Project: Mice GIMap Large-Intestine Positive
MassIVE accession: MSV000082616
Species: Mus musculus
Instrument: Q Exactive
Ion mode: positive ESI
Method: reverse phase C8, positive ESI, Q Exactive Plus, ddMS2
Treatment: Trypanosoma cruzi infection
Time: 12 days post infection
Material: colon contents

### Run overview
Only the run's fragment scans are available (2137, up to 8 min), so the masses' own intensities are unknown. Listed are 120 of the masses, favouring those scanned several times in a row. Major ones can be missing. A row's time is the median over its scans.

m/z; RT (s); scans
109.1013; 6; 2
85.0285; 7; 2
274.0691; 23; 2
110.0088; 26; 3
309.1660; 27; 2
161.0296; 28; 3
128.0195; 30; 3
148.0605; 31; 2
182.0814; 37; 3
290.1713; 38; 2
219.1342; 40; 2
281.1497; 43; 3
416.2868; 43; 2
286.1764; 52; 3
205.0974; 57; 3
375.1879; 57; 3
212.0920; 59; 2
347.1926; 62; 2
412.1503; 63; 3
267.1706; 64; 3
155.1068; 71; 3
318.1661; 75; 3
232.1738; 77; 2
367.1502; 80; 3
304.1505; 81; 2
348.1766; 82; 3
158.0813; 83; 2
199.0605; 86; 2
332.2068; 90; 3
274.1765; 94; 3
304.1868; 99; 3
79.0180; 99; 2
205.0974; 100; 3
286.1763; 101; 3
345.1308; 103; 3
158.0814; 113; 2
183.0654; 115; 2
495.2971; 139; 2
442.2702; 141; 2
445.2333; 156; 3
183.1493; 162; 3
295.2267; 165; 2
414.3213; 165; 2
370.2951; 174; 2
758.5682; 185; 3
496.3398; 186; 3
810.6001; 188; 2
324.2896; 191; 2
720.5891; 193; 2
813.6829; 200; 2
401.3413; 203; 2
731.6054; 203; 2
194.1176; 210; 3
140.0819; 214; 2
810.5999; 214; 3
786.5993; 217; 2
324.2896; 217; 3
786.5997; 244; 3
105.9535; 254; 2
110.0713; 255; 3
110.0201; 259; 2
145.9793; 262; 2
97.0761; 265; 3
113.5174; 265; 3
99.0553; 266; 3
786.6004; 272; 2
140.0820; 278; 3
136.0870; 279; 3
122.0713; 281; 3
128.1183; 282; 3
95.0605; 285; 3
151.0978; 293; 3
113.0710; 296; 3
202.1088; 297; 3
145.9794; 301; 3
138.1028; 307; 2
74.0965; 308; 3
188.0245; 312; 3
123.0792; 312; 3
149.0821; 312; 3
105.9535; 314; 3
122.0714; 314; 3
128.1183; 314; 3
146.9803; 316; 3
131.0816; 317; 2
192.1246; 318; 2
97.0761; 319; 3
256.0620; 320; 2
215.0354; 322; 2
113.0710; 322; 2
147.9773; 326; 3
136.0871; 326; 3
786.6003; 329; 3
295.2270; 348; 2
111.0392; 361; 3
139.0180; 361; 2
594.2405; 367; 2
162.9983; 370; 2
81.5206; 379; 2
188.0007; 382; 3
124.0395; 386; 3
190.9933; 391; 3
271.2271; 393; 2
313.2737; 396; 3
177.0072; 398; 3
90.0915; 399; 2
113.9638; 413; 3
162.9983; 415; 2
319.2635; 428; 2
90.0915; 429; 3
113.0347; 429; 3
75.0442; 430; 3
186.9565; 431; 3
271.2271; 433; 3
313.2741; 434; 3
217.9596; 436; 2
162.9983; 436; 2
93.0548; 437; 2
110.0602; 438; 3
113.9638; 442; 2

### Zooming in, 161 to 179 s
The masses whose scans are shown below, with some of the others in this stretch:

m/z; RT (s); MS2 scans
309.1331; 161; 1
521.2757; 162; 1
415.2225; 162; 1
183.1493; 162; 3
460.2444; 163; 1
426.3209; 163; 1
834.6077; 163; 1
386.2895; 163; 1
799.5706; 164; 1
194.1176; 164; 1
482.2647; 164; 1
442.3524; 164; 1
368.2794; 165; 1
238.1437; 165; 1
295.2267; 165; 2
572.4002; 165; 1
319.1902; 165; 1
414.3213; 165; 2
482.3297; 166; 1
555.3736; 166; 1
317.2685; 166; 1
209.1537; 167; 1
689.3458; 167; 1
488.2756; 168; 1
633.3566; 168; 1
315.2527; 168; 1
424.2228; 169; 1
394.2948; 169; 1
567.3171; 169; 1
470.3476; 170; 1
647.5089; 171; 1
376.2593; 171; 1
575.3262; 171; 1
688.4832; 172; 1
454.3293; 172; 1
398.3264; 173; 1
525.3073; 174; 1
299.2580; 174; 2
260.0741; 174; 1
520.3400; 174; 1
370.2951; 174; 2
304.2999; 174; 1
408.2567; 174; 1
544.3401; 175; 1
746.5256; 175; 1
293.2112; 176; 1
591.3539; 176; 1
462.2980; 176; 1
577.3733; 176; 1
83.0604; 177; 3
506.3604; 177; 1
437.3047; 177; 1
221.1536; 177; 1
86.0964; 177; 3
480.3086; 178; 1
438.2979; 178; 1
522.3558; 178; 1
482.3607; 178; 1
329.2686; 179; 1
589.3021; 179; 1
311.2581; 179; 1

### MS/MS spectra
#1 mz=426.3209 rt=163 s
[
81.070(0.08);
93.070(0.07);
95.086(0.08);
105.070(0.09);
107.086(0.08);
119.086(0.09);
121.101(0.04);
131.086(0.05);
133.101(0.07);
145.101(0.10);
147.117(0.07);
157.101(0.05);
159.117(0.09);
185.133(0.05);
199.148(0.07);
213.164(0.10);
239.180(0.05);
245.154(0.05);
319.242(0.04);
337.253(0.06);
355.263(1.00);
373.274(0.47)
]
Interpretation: C24H40O5, seen as [M+NH4]+. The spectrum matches cholic acid, C1(C(C)CCC(=O)O)CCC2C3C(O)CC4CC(O)CCC4(C)C3CC(O)C12C (MSI level 2). (Lipids and lipid-like molecules / Steroids and steroid derivatives).
Peak formulas, by exact mass: 81.070 = C6H9+ | 93.070 = C7H9+ | 95.086 = C7H11+ | 105.070 = C8H9+ | 107.086 = C8H11+ | 119.086 = C9H11+ | 121.101 = C9H13+ | 131.086 = C10H11+ | 133.101 = C10H13+ | 145.101 = C11H13+ | 147.117 = C11H15+ | 157.101 = C12H13+ | 159.117 = C12H15+ | 185.133 = C14H17+ | 199.148 = C15H19+ | 213.164 = C16H21+ | 337.253 = C24H33O+ | 355.263 = C24H35O2+ | 373.274 = C24H37O3+ (2 H2O + NH3 lost)

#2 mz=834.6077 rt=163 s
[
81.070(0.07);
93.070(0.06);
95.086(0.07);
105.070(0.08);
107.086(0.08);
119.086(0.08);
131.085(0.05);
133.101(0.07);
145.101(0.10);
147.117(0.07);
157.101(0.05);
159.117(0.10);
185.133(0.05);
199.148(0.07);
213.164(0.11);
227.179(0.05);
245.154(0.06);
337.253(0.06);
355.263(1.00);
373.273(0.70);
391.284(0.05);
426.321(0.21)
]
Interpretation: Elutes with scan 1, and the two masses fit one molecule, C24H40O5, as [M+NH4]+ there and [2M+NH4]+ here. Tentatively cholic acid, CC(CCC(=O)O)C1CCC2C3C(O)CC4CC(O)CCC4(C)C3CC(O)C12C (C24H40O5, [2M+NH4]+). (p = 0.53). Likely class: Steroids and steroid derivatives. This ion alone may not settle the call.
Peak formulas, by exact mass: 81.070 = C6H9+ | 93.070 = C7H9+ | 95.086 = C7H11+ | 105.070 = C8H9+ | 107.086 = C8H11+ | 119.086 = C9H11+ | 131.085 = C10H11+ | 133.101 = C10H13+ | 145.101 = C11H13+ | 147.117 = C11H15+ | 157.101 = C12H13+ | 159.117 = C12H15+ | 185.133 = C14H17+ | 199.148 = C15H19+ | 213.164 = C16H21+ | 227.179 = C17H23+ | 245.154 = C16H21O2+ | 337.253 = C24H33O+ | 355.263 = C24H35O2+ | 373.273 = C24H37O3+ | 391.284 = C24H39O4+ | 426.321 = C24H44NO5+

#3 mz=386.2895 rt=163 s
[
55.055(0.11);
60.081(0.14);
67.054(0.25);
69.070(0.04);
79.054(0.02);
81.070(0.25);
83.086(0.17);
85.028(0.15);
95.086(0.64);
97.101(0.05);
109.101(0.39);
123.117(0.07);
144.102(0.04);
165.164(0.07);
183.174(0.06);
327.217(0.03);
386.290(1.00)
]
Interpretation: Ion formula C21H40NO5+; adduct and structure open. (p = 1.00).
Peak formulas, by exact mass: 55.055 = C4H7+ | 60.081 = C3H10N+ | 67.054 = C5H7+ | 69.070 = C5H9+ | 81.070 = C6H9+ | 83.086 = C6H11+ | 85.028 = C4H5O2+ | 95.086 = C7H11+ | 97.101 = C7H13+ | 109.101 = C8H13+ | 123.117 = C9H15+ | 144.102 = C7H14NO2+ | 165.164 = C12H21+ | 183.174 = C12H23O+ | 327.217 = C18H31O5+ (C3H9N lost) | 386.290 = C21H40NO5+ (precursor)

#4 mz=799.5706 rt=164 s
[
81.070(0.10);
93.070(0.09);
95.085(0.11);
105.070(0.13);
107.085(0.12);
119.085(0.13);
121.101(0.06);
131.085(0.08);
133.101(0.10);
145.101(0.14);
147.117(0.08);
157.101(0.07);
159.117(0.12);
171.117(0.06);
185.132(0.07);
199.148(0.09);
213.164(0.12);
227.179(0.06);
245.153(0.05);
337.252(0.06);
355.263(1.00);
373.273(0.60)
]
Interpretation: Best ion formula, uncertain: C48H79O9+. This ion alone may not settle the call. (p = 0.55).
Peak formulas, by exact mass: 81.070 = C6H9+ | 93.070 = C7H9+ | 95.085 = C7H11+ | 105.070 = C8H9+ | 107.085 = C8H11+ | 119.085 = C9H11+ | 121.101 = C9H13+ | 131.085 = C10H11+ | 133.101 = C10H13+ | 145.101 = C11H13+ | 147.117 = C11H15+ | 157.101 = C12H13+ | 159.117 = C12H15+ | 171.117 = C13H15+ | 185.132 = C14H17+ | 199.148 = C15H19+ | 213.164 = C16H21+ | 227.179 = C17H23+ | 245.153 = C16H21O2+ | 337.252 = C24H33O+ | 355.263 = C24H35O2+ | 373.273 = C24H37O3+

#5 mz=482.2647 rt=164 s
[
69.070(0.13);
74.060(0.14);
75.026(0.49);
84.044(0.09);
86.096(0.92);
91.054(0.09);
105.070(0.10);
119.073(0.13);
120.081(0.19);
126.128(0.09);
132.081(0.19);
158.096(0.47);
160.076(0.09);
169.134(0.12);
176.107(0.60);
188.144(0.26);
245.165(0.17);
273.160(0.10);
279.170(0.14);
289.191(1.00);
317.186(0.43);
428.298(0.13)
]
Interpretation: A weak lead: LPE O-18:4, C23H42NO6P, [M+Na]+. This ion alone may not settle the call. (p = 0.69).
Peak formulas, by exact mass: 69.070 = C5H9+ | 74.060 = C3H8NO+ | 84.044 = C4H6NO+ | 86.096 = C5H12N+ | 91.054 = C7H7+ | 105.070 = C8H9+ | 119.073 = C8H9N+• | 120.081 = C8H10N+ | 126.128 = C8H16N+ | 132.081 = C9H10N+ | 158.096 = C11H12N+ | 160.076 = C10H10NO+ | 176.107 = C11H14NO+ | 188.144 = C13H18N+ | 273.160 = C12H27NaO3P+ | 289.191 = C13H31NaO3P+ | 317.186 = C14H31NaO4P+

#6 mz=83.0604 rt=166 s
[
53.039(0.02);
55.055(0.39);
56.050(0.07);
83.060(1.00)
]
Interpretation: Likely formula C4H6N2 ([M+H]+, ion C4H7N2+).

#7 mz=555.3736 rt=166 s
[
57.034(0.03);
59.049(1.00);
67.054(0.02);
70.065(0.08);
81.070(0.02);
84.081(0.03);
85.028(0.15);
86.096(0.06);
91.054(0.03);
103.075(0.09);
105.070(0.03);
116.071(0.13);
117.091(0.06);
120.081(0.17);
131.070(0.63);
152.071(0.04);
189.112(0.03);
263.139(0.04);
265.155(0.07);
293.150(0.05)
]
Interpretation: Small ions: 131.070 C6H11O3+, 120.081 C8H10N+, 117.091 C6H13O2+, 116.071 C5H10NO2+, 103.075 C5H11O2+, 86.096 C5H12N+, 85.028 C4H5O2+, 70.065 C4H8N+, 59.049 C3H7O+. Commonly read as 120.081 (phenylalanine immonium), though other structures fit.

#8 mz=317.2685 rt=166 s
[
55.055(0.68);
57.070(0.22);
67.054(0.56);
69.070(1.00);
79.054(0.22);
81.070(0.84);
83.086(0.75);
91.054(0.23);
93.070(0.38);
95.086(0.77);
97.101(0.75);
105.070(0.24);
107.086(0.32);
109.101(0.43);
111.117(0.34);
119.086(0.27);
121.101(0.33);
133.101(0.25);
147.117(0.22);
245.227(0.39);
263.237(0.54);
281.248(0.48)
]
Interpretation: [M+H]+ of C18H36O4; probably 9,10-Dihydroxystearic acid, CCCCCCCCC(O)C(O)CCCCCCCC(=O)O or a near isomer. (p = 0.84).
Peak formulas, by exact mass: 55.055 = C4H7+ | 57.070 = C4H9+ | 67.054 = C5H7+ | 69.070 = C5H9+ | 79.054 = C6H7+ | 81.070 = C6H9+ | 83.086 = C6H11+ | 91.054 = C7H7+ | 93.070 = C7H9+ | 95.086 = C7H11+ | 97.101 = C7H13+ | 105.070 = C8H9+ | 107.086 = C8H11+ | 109.101 = C8H13+ | 111.117 = C8H15+ | 119.086 = C9H11+ | 121.101 = C9H13+ | 133.101 = C10H13+ | 147.117 = C11H15+ | 245.227 = C18H29+ | 263.237 = C18H31O+ (3 H2O lost) | 281.248 = C18H33O2+ (2 H2O lost)

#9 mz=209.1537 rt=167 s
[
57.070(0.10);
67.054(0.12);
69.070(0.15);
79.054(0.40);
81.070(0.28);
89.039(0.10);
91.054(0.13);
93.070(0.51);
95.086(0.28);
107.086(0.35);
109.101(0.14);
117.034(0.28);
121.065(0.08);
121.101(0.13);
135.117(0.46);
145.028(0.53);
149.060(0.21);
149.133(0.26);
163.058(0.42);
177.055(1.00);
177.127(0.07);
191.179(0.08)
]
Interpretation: Ion formula C13H21O2+; adduct and structure open. (p = 1.00).
Ranked candidates: 0.11 Methyl dihydrojasmonate, CCCCCC1C(=O)CCC1CC(=O)OC as [M+H-H2O]+ | 0.04 methyl 2-[(4E)-4-pentylidenecyclopent-2-en-1-yl]acetate, CCCCC=C1C=CC(CC(=O)OC)C1 as [M+H]+ | 0.85 not listed
Peak formulas, by exact mass: 57.070 = C4H9+ | 67.054 = C5H7+ | 69.070 = C5H9+ | 79.054 = C6H7+ | 81.070 = C6H9+ | 89.039 = C7H5+ | 91.054 = C7H7+ | 93.070 = C7H9+ | 95.086 = C7H11+ | 107.086 = C8H11+ | 109.101 = C8H13+ | 121.065 = C8H9O+ (C5H12O lost) | 121.101 = C9H13+ (C4H8O2 lost) | 135.117 = C10H15+ (C3H6O2 lost) | 149.133 = C11H17+ (C2H4O2 lost) | 177.127 = C12H17O+ (CH4O lost)

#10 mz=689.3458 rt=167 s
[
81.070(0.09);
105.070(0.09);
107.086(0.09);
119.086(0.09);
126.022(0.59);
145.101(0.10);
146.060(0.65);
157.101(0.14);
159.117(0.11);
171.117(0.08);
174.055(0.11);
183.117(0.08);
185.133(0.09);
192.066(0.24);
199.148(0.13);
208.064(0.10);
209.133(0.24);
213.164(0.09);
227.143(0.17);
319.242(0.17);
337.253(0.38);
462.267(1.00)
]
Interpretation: Small ions: 171.117 C13H15+, 159.117 C12H15+, 157.101 C12H13+, 145.101 C11H13+, 119.086 C9H11+, 107.086 C8H11+, 105.070 C8H9+, 81.070 C6H9+.

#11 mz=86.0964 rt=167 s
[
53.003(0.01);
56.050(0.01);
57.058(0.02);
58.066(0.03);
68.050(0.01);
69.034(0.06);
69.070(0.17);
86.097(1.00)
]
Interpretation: Likely formula C5H11N ([M+H]+, ion C5H12N+). (p = 0.80).
Ranked candidates for C5H11N [M+H]+: 0.11 pentan-2-imine, CCCC(C)=N | 0.10 Piperidine, C1CCNCC1 | 0.79 not listed
Peak formulas, by exact mass: 56.050 = C3H6N+ (C2H6 lost) | 58.066 = C3H8N+ (C2H4 lost) | 69.070 = C5H9+ (NH3 lost) | 86.097 = C5H12N+ (precursor)

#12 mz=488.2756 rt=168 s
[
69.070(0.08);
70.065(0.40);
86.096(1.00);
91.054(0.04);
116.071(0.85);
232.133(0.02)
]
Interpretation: Best ion formula, uncertain: C26H38N3O6+. (p = 0.88).
Peak formulas, by exact mass: 69.070 = C5H9+ | 70.065 = C4H8N+ | 86.096 = C5H12N+ | 91.054 = C7H7+ | 116.071 = C5H10NO2+

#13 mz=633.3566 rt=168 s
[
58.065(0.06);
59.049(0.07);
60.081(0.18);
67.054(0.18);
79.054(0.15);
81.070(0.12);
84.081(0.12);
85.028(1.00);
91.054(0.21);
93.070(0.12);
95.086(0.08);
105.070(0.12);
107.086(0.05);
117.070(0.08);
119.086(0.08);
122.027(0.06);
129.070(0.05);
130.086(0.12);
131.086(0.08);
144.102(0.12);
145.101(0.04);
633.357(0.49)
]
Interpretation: Formula candidates: C34H53N2O7S+ 0.34. Small ions: 144.102 C7H14NO2+, 131.086 C10H11+, 130.086 C6H12NO2+, 119.086 C9H11+, 117.070 C9H9+, 107.086 C8H11+, 105.070 C8H9+, 95.086 C7H11+, 93.070 C7H9+, 91.054 C7H7+, 85.028 C4H5O2+, 84.081 C5H10N+, 81.070 C6H9+, 79.054 C6H7+, 67.054 C5H7+, 60.081 C3H10N+, 59.049 C3H7O+, 58.065 C3H8N+. Commonly read as 91.054 (benzyl or tropylium), 85.028 (the acylcarnitine marker), though other structures fit.

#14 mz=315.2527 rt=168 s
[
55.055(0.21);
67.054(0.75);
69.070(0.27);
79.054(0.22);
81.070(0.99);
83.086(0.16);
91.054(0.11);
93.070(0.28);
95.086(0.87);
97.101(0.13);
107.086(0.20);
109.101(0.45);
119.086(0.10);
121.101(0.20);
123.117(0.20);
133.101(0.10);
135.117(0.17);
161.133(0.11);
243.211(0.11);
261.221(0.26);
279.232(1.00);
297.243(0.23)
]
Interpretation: A weak lead: FA 18:1;O2, C18H34O4, [M+H]+. (p = 0.54).
Peak formulas, by exact mass: 55.055 = C4H7+ | 67.054 = C5H7+ | 69.070 = C5H9+ | 79.054 = C6H7+ | 81.070 = C6H9+ | 83.086 = C6H11+ | 91.054 = C7H7+ | 93.070 = C7H9+ | 95.086 = C7H11+ | 97.101 = C7H13+ | 107.086 = C8H11+ | 109.101 = C8H13+ | 119.086 = C9H11+ | 121.101 = C9H13+ | 123.117 = C9H15+ | 133.101 = C10H13+ | 135.117 = C10H15+ | 161.133 = C12H17+ | 243.211 = C18H27+ | 261.221 = C18H29O+ (3 H2O lost) | 279.232 = C18H31O2+ (2 H2O lost) | 297.243 = C18H33O3+ (H2O lost)

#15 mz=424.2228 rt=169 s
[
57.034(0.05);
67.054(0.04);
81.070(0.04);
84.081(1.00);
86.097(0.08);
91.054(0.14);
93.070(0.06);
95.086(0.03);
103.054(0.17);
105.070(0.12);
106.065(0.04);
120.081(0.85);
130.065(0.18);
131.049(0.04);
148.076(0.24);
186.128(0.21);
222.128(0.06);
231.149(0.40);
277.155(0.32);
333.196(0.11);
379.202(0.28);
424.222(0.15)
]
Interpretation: Likely formula C24H29N3O4 ([M+H]+, ion C24H30N3O4+). (p = 0.77).
Peak formulas, by exact mass: 57.034 = C3H5O+ | 84.081 = C5H10N+ | 86.097 = C5H12N+ | 91.054 = C7H7+ | 93.070 = C7H9+ | 103.054 = C8H7+ | 105.070 = C8H9+ | 106.065 = C7H8N+ | 120.081 = C8H10N+ | 130.065 = C9H8N+ | 148.076 = C9H10NO+ | 186.128 = C13H16N+ | 222.128 = C16H16N+ | 231.149 = C14H19N2O+ | 277.155 = C15H21N2O3+ | 333.196 = C22H25N2O+ (C2H5NO3 lost) | 379.202 = C23H27N2O3+ (CH3NO lost) | 424.222 = C24H30N3O4+ (precursor)

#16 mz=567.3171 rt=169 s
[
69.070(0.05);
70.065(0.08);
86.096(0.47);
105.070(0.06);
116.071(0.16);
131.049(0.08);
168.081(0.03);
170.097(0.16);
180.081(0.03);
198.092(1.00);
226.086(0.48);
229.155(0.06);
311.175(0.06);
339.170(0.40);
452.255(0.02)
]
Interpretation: Best ion formula, uncertain: C31H43N4O6+. A better scan would help confirm this. (p = 0.68).
Peak formulas, by exact mass: 69.070 = C5H9+ | 70.065 = C4H8N+ | 86.096 = C5H12N+ | 105.070 = C8H9+ | 116.071 = C5H10NO2+ | 131.049 = C9H7O+ | 170.097 = C12H12N+ | 198.092 = C13H12NO+ | 226.086 = C14H12NO2+ | 229.155 = C11H21N2O3+ | 311.175 = C19H23N2O2+ | 339.170 = C20H23N2O3+

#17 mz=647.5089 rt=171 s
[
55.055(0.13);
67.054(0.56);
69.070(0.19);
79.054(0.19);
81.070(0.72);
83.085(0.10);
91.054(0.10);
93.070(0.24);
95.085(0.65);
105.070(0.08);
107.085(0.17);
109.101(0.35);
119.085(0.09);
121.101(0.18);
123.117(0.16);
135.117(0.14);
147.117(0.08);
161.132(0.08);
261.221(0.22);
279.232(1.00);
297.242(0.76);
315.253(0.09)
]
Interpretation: Formula candidates: C36H71O9+ 0.83. The first would be C36H70O9 as [M+H]+. Under C36H71O9+: peaks explained: 315.253 C18H35O4+, 297.242 C18H33O3+, 279.232 C18H31O2+, 261.221 C18H29O+, 161.132 C12H17+, 147.117 C11H15+, 135.117 C10H15+, 123.117 C9H15+, 121.101 C9H13+, 119.085 C9H11+, 109.101 C8H13+, 107.085 C8H11+, 105.070 C8H9+, 95.085 C7H11+, 93.070 C7H9+, 91.054 C7H7+, 83.085 C6H11+, 81.070 C6H9+, 79.054 C6H7+, 69.070 C5H9+, 67.054 C5H7+, 55.055 C4H7+.

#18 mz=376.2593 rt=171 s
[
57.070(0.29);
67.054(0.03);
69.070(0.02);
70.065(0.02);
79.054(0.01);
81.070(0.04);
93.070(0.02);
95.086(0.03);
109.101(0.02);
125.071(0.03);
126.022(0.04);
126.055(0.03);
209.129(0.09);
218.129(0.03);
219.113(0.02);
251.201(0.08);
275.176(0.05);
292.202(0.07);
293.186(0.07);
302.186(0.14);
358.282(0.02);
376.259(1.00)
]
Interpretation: Tentatively CC(C)(C)C(=O)Nc1cc(NC(=O)C(C)(C)C)cc(NC(=O)C(C)(C)C)c1 (C21H33N3O3, [M+H]+). (p = 0.69). Likely class: Benzene and substituted derivatives. A better scan would help confirm this.
Ranked candidates for C21H33N3O3 [M+H]+: 0.69 CC(C)(C)C(=O)Nc1cc(NC(=O)C(C)(C)C)cc(NC(=O)C(C)(C)C)c1 | 0.31 not listed
Peak formulas, by exact mass: 57.070 = C4H9+ | 67.054 = C5H7+ | 69.070 = C5H9+ | 70.065 = C4H8N+ | 79.054 = C6H7+ | 81.070 = C6H9+ | 93.070 = C7H9+ | 95.086 = C7H11+ | 109.101 = C8H13+ | 125.071 = C6H9N2O+ | 126.055 = C6H8NO2+ | 209.129 = C11H17N2O2+ | 218.129 = C12H16N3O+ | 219.113 = C12H15N2O2+ | 251.201 = C16H27O2+ | 275.176 = C16H23N2O2+ | 292.202 = C16H26N3O2+ (C5H8O lost) | 293.186 = C16H25N2O3+ (C5H9N lost) | 302.186 = C17H24N3O2+ (C4H10O lost) | 376.259 = C21H34N3O3+ (precursor)

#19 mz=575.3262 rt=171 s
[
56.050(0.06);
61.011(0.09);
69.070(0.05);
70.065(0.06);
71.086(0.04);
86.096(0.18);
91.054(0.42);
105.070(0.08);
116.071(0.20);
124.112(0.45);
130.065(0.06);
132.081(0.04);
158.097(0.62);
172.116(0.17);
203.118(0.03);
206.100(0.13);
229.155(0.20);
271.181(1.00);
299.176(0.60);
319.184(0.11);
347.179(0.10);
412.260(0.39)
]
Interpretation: Formula candidates: C30H47N4O5S+ 0.13. Small ions: 158.097 C11H12N+, 130.065 C9H8N+, 124.112 C8H14N+, 116.071 C5H10NO2+, 105.070 C8H9+, 91.054 C7H7+, 86.096 C5H12N+, 70.065 C4H8N+, 56.050 C3H6N+. Commonly read as 91.054 (benzyl or tropylium), 86.096 (leucine or isoleucine immonium), though other structures fit.

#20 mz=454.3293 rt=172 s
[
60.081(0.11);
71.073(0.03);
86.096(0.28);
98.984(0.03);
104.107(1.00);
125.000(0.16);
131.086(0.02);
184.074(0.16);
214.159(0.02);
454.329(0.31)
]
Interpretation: Probably LPC O-14:0, C22H48NO6P, as [M+H]+. (p = 0.81).
Peak formulas, by exact mass: 60.081 = C3H10N+ | 86.096 = C5H12N+ | 104.107 = C5H14NO+ | 125.000 = C2H6O4P+ | 184.074 = C5H15NO4P+ | 454.329 = C22H49NO6P+ (precursor)

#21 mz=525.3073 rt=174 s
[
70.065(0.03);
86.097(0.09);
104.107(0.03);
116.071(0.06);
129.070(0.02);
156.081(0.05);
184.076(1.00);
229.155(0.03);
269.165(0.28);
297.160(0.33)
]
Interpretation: Formula candidates: C29H41N4O5+ 0.30. Small ions: 156.081 C11H10N+, 116.071 C5H10NO2+, 86.097 C5H12N+.

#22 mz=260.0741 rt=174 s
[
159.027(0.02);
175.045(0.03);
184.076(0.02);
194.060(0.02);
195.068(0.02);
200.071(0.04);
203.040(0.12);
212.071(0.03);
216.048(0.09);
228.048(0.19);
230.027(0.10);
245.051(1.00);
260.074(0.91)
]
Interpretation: Likely formula C14H13NO2S ([M+H]+, ion C14H14NO2S+). (p = 0.86).
Peak formulas, by exact mass: 203.040 = C11H9NOS+• | 216.048 = C12H10NOS+ (C2H4O lost) | 228.048 = C13H10NOS+ (CH4O lost) | 230.027 = C12H8NO2S+ (C2H6 lost) | 245.051 = C13H11NO2S+• | 260.074 = C14H14NO2S+ (precursor)

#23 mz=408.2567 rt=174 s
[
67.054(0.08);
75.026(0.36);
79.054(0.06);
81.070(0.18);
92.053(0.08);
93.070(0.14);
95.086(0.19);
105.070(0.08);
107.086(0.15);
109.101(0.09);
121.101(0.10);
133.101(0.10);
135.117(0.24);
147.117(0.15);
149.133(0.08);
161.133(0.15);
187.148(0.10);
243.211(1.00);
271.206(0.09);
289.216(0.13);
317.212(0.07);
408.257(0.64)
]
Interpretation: Best ion formula, uncertain: C23H38NO3S+. (p = 0.57).
Peak formulas, by exact mass: 67.054 = C5H7+ | 75.026 = C3H7S+ | 79.054 = C6H7+ | 81.070 = C6H9+ | 92.053 = C3H10NS+ | 93.070 = C7H9+ | 95.086 = C7H11+ | 105.070 = C8H9+ | 107.086 = C8H11+ | 109.101 = C8H13+ | 121.101 = C9H13+ | 133.101 = C10H13+ | 135.117 = C10H15+ | 147.117 = C11H15+ | 149.133 = C11H17+ | 161.133 = C12H17+ | 187.148 = C14H19+ | 243.211 = C18H27+ | 271.206 = C19H27O+ | 289.216 = C19H29O2+ | 317.212 = C20H29O3+ (C3H9NS lost) | 408.257 = C23H38NO3S+ (precursor)

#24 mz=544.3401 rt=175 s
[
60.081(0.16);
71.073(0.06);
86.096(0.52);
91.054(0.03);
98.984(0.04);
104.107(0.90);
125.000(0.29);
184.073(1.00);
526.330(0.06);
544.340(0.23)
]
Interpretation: Best ion formula, uncertain: C26H52NNaO7P+. This ion alone may not settle the call. (p = 0.83).
Peak formulas, by exact mass: 60.081 = C3H10N+ | 86.096 = C5H12N+ | 104.107 = C5H14NO+ | 544.340 = C26H52NNaO7P+ (precursor)

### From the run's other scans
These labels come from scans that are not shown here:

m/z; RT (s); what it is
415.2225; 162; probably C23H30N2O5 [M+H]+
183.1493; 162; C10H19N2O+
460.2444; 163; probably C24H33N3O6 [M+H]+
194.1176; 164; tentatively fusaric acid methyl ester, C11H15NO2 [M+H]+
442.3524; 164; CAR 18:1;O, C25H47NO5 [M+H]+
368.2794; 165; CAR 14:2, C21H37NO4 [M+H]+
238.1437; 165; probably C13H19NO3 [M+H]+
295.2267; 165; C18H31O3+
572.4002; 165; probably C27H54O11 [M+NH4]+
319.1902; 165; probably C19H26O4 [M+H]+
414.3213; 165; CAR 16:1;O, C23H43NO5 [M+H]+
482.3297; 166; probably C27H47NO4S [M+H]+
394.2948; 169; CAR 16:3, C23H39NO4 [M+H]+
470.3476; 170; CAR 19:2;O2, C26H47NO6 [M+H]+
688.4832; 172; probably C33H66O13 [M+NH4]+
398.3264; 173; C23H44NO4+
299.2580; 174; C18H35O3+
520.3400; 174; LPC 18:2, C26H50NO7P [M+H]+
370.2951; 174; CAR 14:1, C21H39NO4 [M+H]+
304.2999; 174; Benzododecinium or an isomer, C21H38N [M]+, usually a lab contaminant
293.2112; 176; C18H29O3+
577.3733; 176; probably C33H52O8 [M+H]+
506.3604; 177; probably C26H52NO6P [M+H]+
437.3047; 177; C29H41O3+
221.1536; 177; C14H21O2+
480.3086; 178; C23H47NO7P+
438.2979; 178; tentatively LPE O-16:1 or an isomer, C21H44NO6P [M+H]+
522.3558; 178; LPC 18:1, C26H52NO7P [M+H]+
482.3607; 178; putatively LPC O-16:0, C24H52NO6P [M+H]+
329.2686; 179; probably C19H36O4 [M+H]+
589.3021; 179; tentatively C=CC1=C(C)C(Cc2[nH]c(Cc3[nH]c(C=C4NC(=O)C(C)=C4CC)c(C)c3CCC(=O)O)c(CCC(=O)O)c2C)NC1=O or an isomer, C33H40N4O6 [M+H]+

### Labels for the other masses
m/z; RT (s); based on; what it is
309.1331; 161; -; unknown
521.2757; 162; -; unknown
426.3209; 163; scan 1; putatively cholic acid, C24H40O5 [M+NH4]+
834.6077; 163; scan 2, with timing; probably [2M+NH4]+ of the molecule that gives 426.3209 (putatively cholic acid)
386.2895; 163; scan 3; C21H40NO5+
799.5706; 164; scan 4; tentatively C48H79O9+
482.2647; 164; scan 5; tentatively LPE O-18:4, C23H42NO6P [M+Na]+
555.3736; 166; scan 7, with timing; probably [M+H]+ of the molecule that gives 572.4002 (C27H54O11)
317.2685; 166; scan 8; likely 9,10-Dihydroxystearic acid or an isomer, C18H36O4 [M+H]+
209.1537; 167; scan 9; C13H21O2+
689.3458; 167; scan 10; unknown
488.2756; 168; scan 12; tentatively C26H38N3O6+
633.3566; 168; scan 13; unknown
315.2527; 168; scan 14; tentatively FA 18:1;O2, C18H34O4 [M+H]+
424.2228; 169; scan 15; probably C24H29N3O4 [M+H]+
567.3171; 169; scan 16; tentatively C31H43N4O6+
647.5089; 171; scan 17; unknown
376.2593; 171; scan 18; tentatively CC(C)(C)C(=O)Nc1cc(NC(=O)C(C)(C)C)cc(NC(=O)C(C)(C)C)c1, C21H33N3O3 [M+H]+, usually a lab contaminant
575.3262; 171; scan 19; unknown
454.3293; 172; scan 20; likely LPC O-14:0, C22H48NO6P [M+H]+
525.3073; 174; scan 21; unknown
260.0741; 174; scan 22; probably C14H13NO2S [M+H]+
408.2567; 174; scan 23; tentatively C23H38NO3S+
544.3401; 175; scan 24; tentatively C26H52NNaO7P+
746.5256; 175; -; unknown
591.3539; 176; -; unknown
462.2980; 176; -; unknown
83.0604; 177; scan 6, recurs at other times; probably C4H6N2 [M+H]+ (perhaps background, or a peak's tail)
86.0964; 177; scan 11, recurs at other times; probably C5H11N [M+H]+ (perhaps background, or a peak's tail)
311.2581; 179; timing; probably [M+H-H2O]+ of the molecule that gives 329.2686 (C19H36O4)

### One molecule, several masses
- At 163 s, 2 masses probably come from one molecule, putatively cholic acid (C24H40O5): 426.3209 [M+NH4]+ and 834.6077 [2M+NH4]+.
- At 165 s, 2 masses probably come from one molecule, C27H54O11: 572.4002 [M+NH4]+ and 555.3736 [M+H]+.
- At 179 s, 2 masses probably come from one molecule, C19H36O4: 329.2686 [M+H]+ and 311.2581 [M+H-H2O]+.